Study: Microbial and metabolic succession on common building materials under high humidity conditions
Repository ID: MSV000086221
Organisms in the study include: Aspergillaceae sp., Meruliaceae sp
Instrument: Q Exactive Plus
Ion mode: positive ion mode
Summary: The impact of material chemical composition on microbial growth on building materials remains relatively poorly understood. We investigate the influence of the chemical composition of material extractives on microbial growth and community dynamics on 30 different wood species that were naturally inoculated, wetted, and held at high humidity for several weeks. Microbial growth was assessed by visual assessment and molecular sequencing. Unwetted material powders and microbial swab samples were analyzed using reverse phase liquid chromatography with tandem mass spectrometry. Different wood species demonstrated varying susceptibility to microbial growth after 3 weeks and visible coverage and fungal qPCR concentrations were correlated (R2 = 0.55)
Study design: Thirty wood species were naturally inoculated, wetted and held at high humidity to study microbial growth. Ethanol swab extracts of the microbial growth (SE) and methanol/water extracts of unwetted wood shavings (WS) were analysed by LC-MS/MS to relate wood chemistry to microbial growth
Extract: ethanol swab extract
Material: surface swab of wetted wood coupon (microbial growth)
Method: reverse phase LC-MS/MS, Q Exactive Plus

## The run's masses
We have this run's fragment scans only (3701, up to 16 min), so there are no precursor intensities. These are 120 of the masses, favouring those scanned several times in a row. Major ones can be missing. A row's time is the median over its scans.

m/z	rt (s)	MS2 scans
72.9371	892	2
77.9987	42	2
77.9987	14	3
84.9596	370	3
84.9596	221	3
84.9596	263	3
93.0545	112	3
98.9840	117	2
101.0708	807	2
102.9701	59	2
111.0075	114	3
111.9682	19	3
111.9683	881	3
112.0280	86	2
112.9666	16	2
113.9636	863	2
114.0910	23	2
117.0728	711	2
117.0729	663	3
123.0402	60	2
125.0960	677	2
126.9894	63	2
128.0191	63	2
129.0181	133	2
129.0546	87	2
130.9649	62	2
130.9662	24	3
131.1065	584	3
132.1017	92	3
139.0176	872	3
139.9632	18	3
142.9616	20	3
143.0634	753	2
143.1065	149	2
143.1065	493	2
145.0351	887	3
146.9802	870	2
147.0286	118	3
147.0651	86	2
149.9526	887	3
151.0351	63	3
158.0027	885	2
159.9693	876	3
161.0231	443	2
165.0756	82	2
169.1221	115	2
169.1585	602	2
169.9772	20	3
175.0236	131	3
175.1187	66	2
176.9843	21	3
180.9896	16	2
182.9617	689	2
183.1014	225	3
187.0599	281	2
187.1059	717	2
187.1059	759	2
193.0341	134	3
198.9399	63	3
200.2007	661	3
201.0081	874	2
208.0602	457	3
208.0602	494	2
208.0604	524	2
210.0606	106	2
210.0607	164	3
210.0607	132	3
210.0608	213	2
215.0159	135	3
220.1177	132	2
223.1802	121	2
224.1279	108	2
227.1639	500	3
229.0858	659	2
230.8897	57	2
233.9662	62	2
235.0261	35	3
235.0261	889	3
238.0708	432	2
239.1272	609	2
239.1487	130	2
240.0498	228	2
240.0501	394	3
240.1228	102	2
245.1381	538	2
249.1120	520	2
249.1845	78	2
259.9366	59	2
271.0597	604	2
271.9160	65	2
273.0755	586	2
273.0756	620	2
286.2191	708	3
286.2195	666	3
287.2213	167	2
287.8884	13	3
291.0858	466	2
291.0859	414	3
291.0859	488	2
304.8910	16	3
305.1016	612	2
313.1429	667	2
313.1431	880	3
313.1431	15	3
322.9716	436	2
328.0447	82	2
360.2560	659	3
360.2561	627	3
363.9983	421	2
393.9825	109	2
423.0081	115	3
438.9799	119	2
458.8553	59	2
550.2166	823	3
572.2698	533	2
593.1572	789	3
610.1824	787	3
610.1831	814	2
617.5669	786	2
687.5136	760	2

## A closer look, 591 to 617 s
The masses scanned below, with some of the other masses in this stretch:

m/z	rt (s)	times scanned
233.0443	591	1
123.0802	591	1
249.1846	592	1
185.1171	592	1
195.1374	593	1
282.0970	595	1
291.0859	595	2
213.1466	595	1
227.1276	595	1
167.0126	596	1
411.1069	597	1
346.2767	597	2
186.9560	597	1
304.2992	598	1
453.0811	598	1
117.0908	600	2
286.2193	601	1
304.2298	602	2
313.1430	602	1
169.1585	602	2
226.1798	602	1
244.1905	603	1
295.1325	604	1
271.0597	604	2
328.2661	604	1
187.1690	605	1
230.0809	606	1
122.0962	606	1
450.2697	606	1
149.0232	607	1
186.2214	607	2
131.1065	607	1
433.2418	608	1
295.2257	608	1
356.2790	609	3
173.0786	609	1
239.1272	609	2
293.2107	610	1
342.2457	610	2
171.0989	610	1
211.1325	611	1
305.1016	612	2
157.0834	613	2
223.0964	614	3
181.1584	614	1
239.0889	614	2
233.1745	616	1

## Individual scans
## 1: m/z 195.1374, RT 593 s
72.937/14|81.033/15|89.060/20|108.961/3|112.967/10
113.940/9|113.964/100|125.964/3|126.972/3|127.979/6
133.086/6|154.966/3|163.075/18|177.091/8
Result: C12H19O2+; most likely C12H18O2 as [M+H]+. No structure assigned. Much of the strong signal is not assigned to this ion.

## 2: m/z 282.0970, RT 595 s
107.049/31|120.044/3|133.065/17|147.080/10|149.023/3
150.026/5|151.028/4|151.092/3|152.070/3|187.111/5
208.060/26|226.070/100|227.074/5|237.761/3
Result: Best ion formula, uncertain: C13H16NO6+. Estimated probability 0.59.
Peak assignments:
  226.070 = C10H12NO5+
  208.060 = C10H10NO4+
  147.080 = C10H11O+
  133.065 = C9H9O+
  107.049 = C7H7O+

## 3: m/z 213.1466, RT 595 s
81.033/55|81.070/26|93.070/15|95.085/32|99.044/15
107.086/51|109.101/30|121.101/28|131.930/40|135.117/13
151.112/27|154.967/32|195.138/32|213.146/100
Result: Low-mass fragments fit 151.112 C10H15O+, 121.101 C9H13+, 109.101 C8H13+, 99.044 C5H7O2+, 95.085 C7H11+, 93.070 C7H9+, 81.070 C6H9+, 81.033 C5H5O+.

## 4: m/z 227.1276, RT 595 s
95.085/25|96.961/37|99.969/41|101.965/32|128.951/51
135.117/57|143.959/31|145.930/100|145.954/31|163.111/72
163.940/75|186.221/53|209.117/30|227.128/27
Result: Likely inorganic or metal-containing ion. Estimated probability 0.80.

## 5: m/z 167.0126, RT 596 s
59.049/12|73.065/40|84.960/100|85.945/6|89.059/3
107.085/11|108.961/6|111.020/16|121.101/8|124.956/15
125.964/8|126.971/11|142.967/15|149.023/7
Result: Low-mass fragments fit 59.049 C3H7O+.

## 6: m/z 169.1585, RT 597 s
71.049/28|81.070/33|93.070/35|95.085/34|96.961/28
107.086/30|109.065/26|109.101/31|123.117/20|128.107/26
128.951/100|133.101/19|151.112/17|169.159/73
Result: C11H21O+; most likely C11H20O as [M+H]+. No structure assigned.

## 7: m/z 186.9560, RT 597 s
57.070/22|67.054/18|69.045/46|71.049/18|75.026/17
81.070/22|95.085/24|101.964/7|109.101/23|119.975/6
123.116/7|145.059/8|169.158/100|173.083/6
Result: Not annotated.

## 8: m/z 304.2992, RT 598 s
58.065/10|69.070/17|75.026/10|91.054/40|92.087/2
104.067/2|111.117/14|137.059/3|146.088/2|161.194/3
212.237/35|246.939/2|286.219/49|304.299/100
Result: Ion formula C21H38N+; adduct and structure open. Estimated probability 1.00.
Peak assignments:
  304.299 = precursor
  212.237 = C14H30N+
  111.117 = C8H15+
  91.054 = C7H7+
  69.070 = C5H9+
  58.065 = C3H8N+

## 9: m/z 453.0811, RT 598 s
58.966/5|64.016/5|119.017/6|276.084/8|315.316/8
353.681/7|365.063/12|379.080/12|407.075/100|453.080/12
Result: Best ion formula, uncertain: C23H17O10+. Estimated probability 0.51.
Peak assignments:
  453.080 = precursor
  407.075 = C22H15O8+
  379.080 = C21H15O7+

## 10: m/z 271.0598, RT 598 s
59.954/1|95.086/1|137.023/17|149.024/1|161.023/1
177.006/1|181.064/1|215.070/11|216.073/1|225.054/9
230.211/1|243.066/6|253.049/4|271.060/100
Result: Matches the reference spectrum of sulfuretin. Formula C15H10O5, ion [M+H]+, structure O=C1C(=Cc2ccc(O)c(O)c2)Oc2cc(O)ccc21. The spectrum does not separate it from 7,3',4'-Trihydroxyflavone (O=c1cc(-c2ccc(O)c(O)c2)oc2cc(O)ccc12).
Peak assignments:
  271.060 = precursor
  253.049 = C15H9O4+
  225.054 = C14H9O3+
  215.070 = C13H11O3+
  161.023 = C9H5O3+
  137.023 = C7H5O3+

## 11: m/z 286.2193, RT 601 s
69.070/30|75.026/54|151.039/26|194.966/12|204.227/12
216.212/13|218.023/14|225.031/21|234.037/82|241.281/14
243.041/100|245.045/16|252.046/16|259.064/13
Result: Low-mass fragments fit 69.070 C5H9+.

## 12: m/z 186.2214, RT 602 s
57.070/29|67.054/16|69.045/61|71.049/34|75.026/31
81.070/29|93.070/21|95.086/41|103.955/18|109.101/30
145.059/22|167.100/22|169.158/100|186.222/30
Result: Best ion formula, uncertain: C12H28N+. Much of the strong signal is not assigned to this ion.

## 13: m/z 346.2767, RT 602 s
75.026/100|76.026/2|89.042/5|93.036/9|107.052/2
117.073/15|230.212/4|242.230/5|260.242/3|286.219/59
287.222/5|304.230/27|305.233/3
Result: Best ion formula, uncertain: C19H40NO2S+. This ion alone may not settle the call. Estimated probability 0.65.
Peak assignments:
  304.230 = C16H34NO2S+
  286.219 = C16H32NOS+
  117.073 = C6H13S+
  93.036 = C3H9OS+
  89.042 = C4H9S+
  75.026 = C3H7S+

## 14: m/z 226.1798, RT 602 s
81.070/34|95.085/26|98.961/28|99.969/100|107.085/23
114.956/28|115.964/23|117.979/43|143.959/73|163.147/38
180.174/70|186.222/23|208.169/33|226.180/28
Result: Ion formula C13H24NO2+; adduct and structure open. Estimated probability 0.93.
Peak assignments:
  226.180 = precursor
  208.169 = C13H22NO+
  180.174 = C12H22N+
  163.147 = C12H19+
  107.085 = C8H11+
  95.085 = C7H11+
  81.070 = C6H9+

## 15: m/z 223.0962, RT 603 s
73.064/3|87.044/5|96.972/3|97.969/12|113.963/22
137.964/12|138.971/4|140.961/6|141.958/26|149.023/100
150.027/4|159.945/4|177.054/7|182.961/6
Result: Tentatively Diethyl phthalate, CCOC(=O)c1ccccc1C(=O)OCC (C12H14O4, [M+H]+). Estimated probability 0.63.
Peak assignments:
  177.054 = C10H9O3+
  149.023 = C8H5O3+
  87.044 = C4H7O2+
Ranked candidates for C12H14O4 [M+H]+:
  Diethyl phthalate, CCOC(=O)c1ccccc1C(=O)OCC (63%)
  something else (37%)

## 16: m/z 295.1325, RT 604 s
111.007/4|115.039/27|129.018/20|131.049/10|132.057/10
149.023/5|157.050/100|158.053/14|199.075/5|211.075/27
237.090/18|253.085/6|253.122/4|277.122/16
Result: Best ion formula, uncertain: C19H19O3+. Much of the strong signal is not assigned to this ion.

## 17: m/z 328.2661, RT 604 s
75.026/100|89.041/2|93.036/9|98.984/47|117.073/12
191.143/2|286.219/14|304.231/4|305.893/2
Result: Best ion formula, uncertain: C19H38NOS+. This scan alone may not settle the call. Estimated probability 0.79.
Peak assignments:
  286.219 = C16H32NOS+
  117.073 = C6H13S+
  93.036 = C3H9OS+
  75.026 = C3H7S+

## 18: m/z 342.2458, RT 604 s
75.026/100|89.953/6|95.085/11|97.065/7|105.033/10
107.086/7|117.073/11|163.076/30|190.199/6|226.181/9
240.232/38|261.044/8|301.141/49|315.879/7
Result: Best ion formula, uncertain: C19H36NO2S+. This ion alone may not settle the call. Estimated probability 0.62.
Peak assignments:
  240.232 = C15H30NO+
  226.181 = C13H24NO2+
  163.076 = C10H11O2+
  117.073 = C6H13S+
  107.086 = C8H11+
  105.033 = C7H5O+
  97.065 = C6H9O+
  95.085 = C7H11+
  75.026 = C3H7S+

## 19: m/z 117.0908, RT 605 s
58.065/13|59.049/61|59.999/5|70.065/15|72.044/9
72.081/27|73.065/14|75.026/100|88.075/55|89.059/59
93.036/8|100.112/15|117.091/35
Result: Possibly a dimer of the ion at 59.049. Losses from the precursor: C2H4 to 89.059. Low-mass fragments fit 89.059 C4H9O2+, 88.075 C4H10NO+, 73.065 C4H9O+, 72.081 C4H10N+, 72.044 C3H6NO+, 70.065 C4H8N+, 59.049 C3H7O+, 58.065 C3H8N+. Often a marker: 89.059 (polyethylene glycol unit); isomers are possible.

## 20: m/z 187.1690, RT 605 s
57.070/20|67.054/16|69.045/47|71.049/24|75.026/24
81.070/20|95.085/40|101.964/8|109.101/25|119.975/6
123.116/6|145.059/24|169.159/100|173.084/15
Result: C11H23O2+; most likely C11H22O2 as [M+H]+. No structure assigned. Estimated probability 0.98.
Peak assignments:
  169.159 = C11H21O+
  123.116 = C9H15+
  109.101 = C8H13+
  95.085 = C7H11+
  81.070 = C6H9+
  71.049 = C4H7O+
  67.054 = C5H7+
  57.070 = C4H9+

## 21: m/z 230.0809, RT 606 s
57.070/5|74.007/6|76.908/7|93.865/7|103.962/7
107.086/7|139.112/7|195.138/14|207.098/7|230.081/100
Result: Best ion formula, uncertain: C13H12NO3+. This scan alone may not settle the call.

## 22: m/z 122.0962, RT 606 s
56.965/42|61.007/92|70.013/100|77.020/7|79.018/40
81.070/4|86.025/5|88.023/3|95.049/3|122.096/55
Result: Best ion formula, uncertain: C8H12N+. This ion alone may not settle the call. Much of the strong signal is not assigned to this ion.

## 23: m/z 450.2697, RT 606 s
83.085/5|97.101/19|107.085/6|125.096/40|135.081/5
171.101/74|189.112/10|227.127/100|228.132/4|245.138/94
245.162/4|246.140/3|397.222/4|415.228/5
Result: Best ion formula, uncertain: C21H40NO9+.
Peak assignments:
  245.138 = C12H21O5+
  227.127 = C12H19O4+
  189.112 = C9H17O4+
  171.101 = C9H15O3+
  135.081 = C9H11O+
  125.096 = C8H13O+
  107.085 = C8H11+
  97.101 = C7H13+
  83.085 = C6H11+

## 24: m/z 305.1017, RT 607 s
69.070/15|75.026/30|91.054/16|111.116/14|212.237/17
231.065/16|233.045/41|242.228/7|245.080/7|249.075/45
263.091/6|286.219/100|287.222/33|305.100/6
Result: C16H17O6+; most likely C16H16O6 as [M+H]+. No structure assigned.

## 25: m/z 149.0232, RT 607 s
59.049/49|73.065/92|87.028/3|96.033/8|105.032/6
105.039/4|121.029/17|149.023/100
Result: Best ion formula, uncertain: C8H5O3+. This spectrum alone may not be enough to confirm it. Much of the strong signal is not assigned to this ion.

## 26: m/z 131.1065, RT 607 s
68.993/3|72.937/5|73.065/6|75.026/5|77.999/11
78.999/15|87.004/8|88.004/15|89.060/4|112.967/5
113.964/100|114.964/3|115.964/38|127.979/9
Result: Ion formula C7H15O2+; adduct and structure open. This ion alone may not settle the call. Much of the strong signal is not assigned to this ion.

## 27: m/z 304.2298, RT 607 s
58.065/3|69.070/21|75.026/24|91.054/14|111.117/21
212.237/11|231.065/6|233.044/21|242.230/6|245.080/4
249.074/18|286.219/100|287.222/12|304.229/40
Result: Losses from the precursor: H2O to 286.219. Low-mass fragments fit 111.117 C8H15+, 91.054 C7H7+, 69.070 C5H9+. Formula candidates: C16H34NO2S+ 0.30.

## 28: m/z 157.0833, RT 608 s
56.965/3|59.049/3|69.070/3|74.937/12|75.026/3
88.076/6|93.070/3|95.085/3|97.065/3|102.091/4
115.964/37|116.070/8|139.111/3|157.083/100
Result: Best ion formula, uncertain: C6H14NaO3+. This spectrum alone may not be enough to confirm it.

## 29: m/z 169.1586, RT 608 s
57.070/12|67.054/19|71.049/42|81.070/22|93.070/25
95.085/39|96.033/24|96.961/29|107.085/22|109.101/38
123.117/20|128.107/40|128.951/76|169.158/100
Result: Comes out with scan 20, and the two masses fit one molecule, C11H22O2, as [M+H]+ there and [M+H-H2O]+ here. So this ion is probably C11H21O+.
Peak assignments:
  169.158 = precursor
  123.117 = C9H15+
  109.101 = C8H13+
  107.085 = C8H11+
  95.085 = C7H11+
  81.070 = C6H9+
  71.049 = C4H7O+
  67.054 = C5H7+
  57.070 = C4H9+
Ranked candidates for C11H20O [M+H]+:
  4,8-Dimethylnona-3,7-dien-2-ol, CC(C)=CCCC(C)=CC(C)O (6%)
  2-Methylisoborneol, CC1(O)CC2CCC1(C)C2(C)C (4%)
  something else (90%)

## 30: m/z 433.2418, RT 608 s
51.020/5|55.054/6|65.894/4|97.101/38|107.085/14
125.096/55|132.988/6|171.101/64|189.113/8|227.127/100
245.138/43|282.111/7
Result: Best ion formula, uncertain: C21H37O9+.
Peak assignments:
  245.138 = C12H21O5+
  227.127 = C12H19O4+
  189.113 = C9H17O4+
  171.101 = C9H15O3+
  125.096 = C8H13O+
  107.085 = C8H11+
  97.101 = C7H13+
  55.054 = C4H7+

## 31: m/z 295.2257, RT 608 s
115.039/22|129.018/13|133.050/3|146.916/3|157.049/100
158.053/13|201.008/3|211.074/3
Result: Best ion formula, uncertain: C18H31O3+. This scan alone may not settle the call. Much of the strong signal is not assigned to this ion.

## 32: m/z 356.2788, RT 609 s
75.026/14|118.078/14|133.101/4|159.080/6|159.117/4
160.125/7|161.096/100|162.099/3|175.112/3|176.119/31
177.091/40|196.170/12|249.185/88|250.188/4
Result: Tentatively 1,4-bis(2-tert-butylperoxypropan-2-yl)benzene, CC(C)(C)OOC(C)(C)c1ccc(C(C)(C)OOC(C)(C)C)cc1 (C20H34O4, [M+NH4]+). Estimated probability 0.56.
Peak assignments:
  196.170 = C12H22NO+
  177.091 = C11H13O2+
  176.119 = C12H16O+•
  161.096 = C11H13O+
  159.080 = C11H11O+
  118.078 = C9H10+•
Ranked candidates for C20H34O4 [M+NH4]+:
  1,4-bis(2-tert-butylperoxypropan-2-yl)benzene, CC(C)(C)OOC(C)(C)c1ccc(C(C)(C)OOC(C)(C)C)cc1 (56%)
  something else (44%)

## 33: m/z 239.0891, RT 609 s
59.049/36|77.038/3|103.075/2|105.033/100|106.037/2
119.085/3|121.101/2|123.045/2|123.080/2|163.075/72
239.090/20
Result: Tentatively Lactone G (AA-DEG), O=C1CCCCC(=O)OCCOCCO1 (C10H16O5, [M+Na]+). This ion alone may not settle the call. Estimated probability 0.55.
Peak assignments:
  239.090 = precursor
  163.075 = C10H11O2+
  105.033 = C7H5O+
  59.049 = C3H7O+

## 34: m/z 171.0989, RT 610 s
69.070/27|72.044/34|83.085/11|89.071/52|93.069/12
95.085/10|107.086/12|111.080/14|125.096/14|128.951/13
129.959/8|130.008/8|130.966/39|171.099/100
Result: Ion formula C7H16NaO3+; adduct and structure open. This ion alone may not settle the call.

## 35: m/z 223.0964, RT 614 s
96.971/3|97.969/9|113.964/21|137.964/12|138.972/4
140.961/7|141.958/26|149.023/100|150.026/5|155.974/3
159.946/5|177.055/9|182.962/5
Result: Tentatively Diethyl phthalate, CCOC(=O)c1ccccc1C(=O)OCC (C12H14O4, [M+H]+). Estimated probability 0.63.
Peak assignments:
  177.055 = C10H9O3+
  149.023 = C8H5O3+
Ranked candidates for C12H14O4 [M+H]+:
  Diethyl phthalate, CCOC(=O)c1ccccc1C(=O)OCC (63%)
  something else (37%)

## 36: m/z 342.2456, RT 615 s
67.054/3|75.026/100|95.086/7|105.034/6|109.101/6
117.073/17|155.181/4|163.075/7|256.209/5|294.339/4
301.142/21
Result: Best ion formula, uncertain: C19H36NO2S+. This scan alone may not settle the call. Estimated probability 0.75.
Peak assignments:
  256.209 = C15H30NS+
  163.075 = C10H11O2+
  117.073 = C6H13S+
  109.101 = C8H13+
  105.034 = C7H5O+
  95.086 = C7H11+
  75.026 = C3H7S+

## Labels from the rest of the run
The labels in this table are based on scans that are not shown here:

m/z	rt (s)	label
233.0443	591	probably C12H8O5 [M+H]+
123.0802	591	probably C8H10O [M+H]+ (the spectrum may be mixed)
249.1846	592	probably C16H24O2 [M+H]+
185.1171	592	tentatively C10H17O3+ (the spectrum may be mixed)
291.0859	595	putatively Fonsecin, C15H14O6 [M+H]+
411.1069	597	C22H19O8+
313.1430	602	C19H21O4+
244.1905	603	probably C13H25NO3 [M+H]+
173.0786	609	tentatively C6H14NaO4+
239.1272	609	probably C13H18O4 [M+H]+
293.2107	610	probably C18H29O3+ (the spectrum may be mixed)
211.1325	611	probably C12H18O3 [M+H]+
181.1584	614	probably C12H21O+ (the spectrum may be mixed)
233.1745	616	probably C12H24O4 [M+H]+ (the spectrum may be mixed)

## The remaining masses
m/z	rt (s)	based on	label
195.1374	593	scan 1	probably C12H18O2 [M+H]+ (the spectrum may be mixed)
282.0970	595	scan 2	tentatively C13H16NO6+
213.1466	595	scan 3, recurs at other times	unknown (perhaps background, or a peak's tail)
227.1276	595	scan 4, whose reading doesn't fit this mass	unknown
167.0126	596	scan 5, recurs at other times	unknown (perhaps background, or a peak's tail)
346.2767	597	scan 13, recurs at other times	tentatively C19H40NO2S+ (perhaps background, or a peak's tail)
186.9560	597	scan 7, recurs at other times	unknown (perhaps background, or a peak's tail)
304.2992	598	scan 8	C21H38N+
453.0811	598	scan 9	tentatively C23H17O10+
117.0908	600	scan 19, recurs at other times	unknown (perhaps background, or a peak's tail)
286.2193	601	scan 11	unknown
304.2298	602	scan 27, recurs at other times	unknown (perhaps background, or a peak's tail)
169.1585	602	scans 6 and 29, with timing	probably [M+H-H2O]+ of the molecule that gives 187.1690 (C11H22O2)
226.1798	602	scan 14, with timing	probably [M+H-H2O]+ of the molecule that gives 244.1905 (C13H25NO3)
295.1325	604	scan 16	tentatively C19H19O3+ (the spectrum may be mixed)
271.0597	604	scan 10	putatively sulfuretin or an isomer, C15H10O5 [M+H]+
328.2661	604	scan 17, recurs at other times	tentatively C19H38NOS+ (perhaps background, or a peak's tail)
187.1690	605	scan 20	probably C11H22O2 [M+H]+
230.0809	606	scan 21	tentatively C13H12NO3+
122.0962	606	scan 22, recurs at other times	tentatively C8H12N+ (the spectrum may be mixed) (perhaps background, or a peak's tail)
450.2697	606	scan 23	tentatively C21H40NO9+
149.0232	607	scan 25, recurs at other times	tentatively C8H5O3+ (the spectrum may be mixed) (perhaps background, or a peak's tail)
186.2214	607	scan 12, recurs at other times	tentatively C12H28N+ (the spectrum may be mixed) (perhaps background, or a peak's tail)
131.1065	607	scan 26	probably C7H15O2+ (the spectrum may be mixed)
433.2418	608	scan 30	tentatively C21H37O9+
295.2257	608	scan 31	tentatively C18H31O3+ (the spectrum may be mixed)
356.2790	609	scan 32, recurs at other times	tentatively 1,4-bis(2-tert-butylperoxypropan-2-yl)benzene, C20H34O4 [M+NH4]+, usually a lab contaminant (perhaps background, or a peak's tail)
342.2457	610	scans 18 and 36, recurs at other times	tentatively C19H36NO2S+ (perhaps background, or a peak's tail)
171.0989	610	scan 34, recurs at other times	probably C7H16NaO3+ (perhaps background, or a peak's tail)
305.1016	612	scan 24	probably C16H16O6 [M+H]+
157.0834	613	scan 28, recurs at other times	tentatively C6H14NaO3+ (perhaps background, or a peak's tail)
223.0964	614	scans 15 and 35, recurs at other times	tentatively Diethyl phthalate, C12H14O4 [M+H]+, usually a lab contaminant (perhaps background, or a peak's tail)
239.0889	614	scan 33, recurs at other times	tentatively Lactone G (AA-DEG), C10H16O5 [M+Na]+, usually a lab contaminant (perhaps background, or a peak's tail)

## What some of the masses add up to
- At 603 s, 2 masses probably come from one molecule, C13H25NO3: 244.1905 [M+H]+ and 226.1798 [M+H-H2O]+.
- At 605 s, 2 masses probably come from one molecule, C11H22O2: 187.1690 [M+H]+ and 169.1585 [M+H-H2O]+.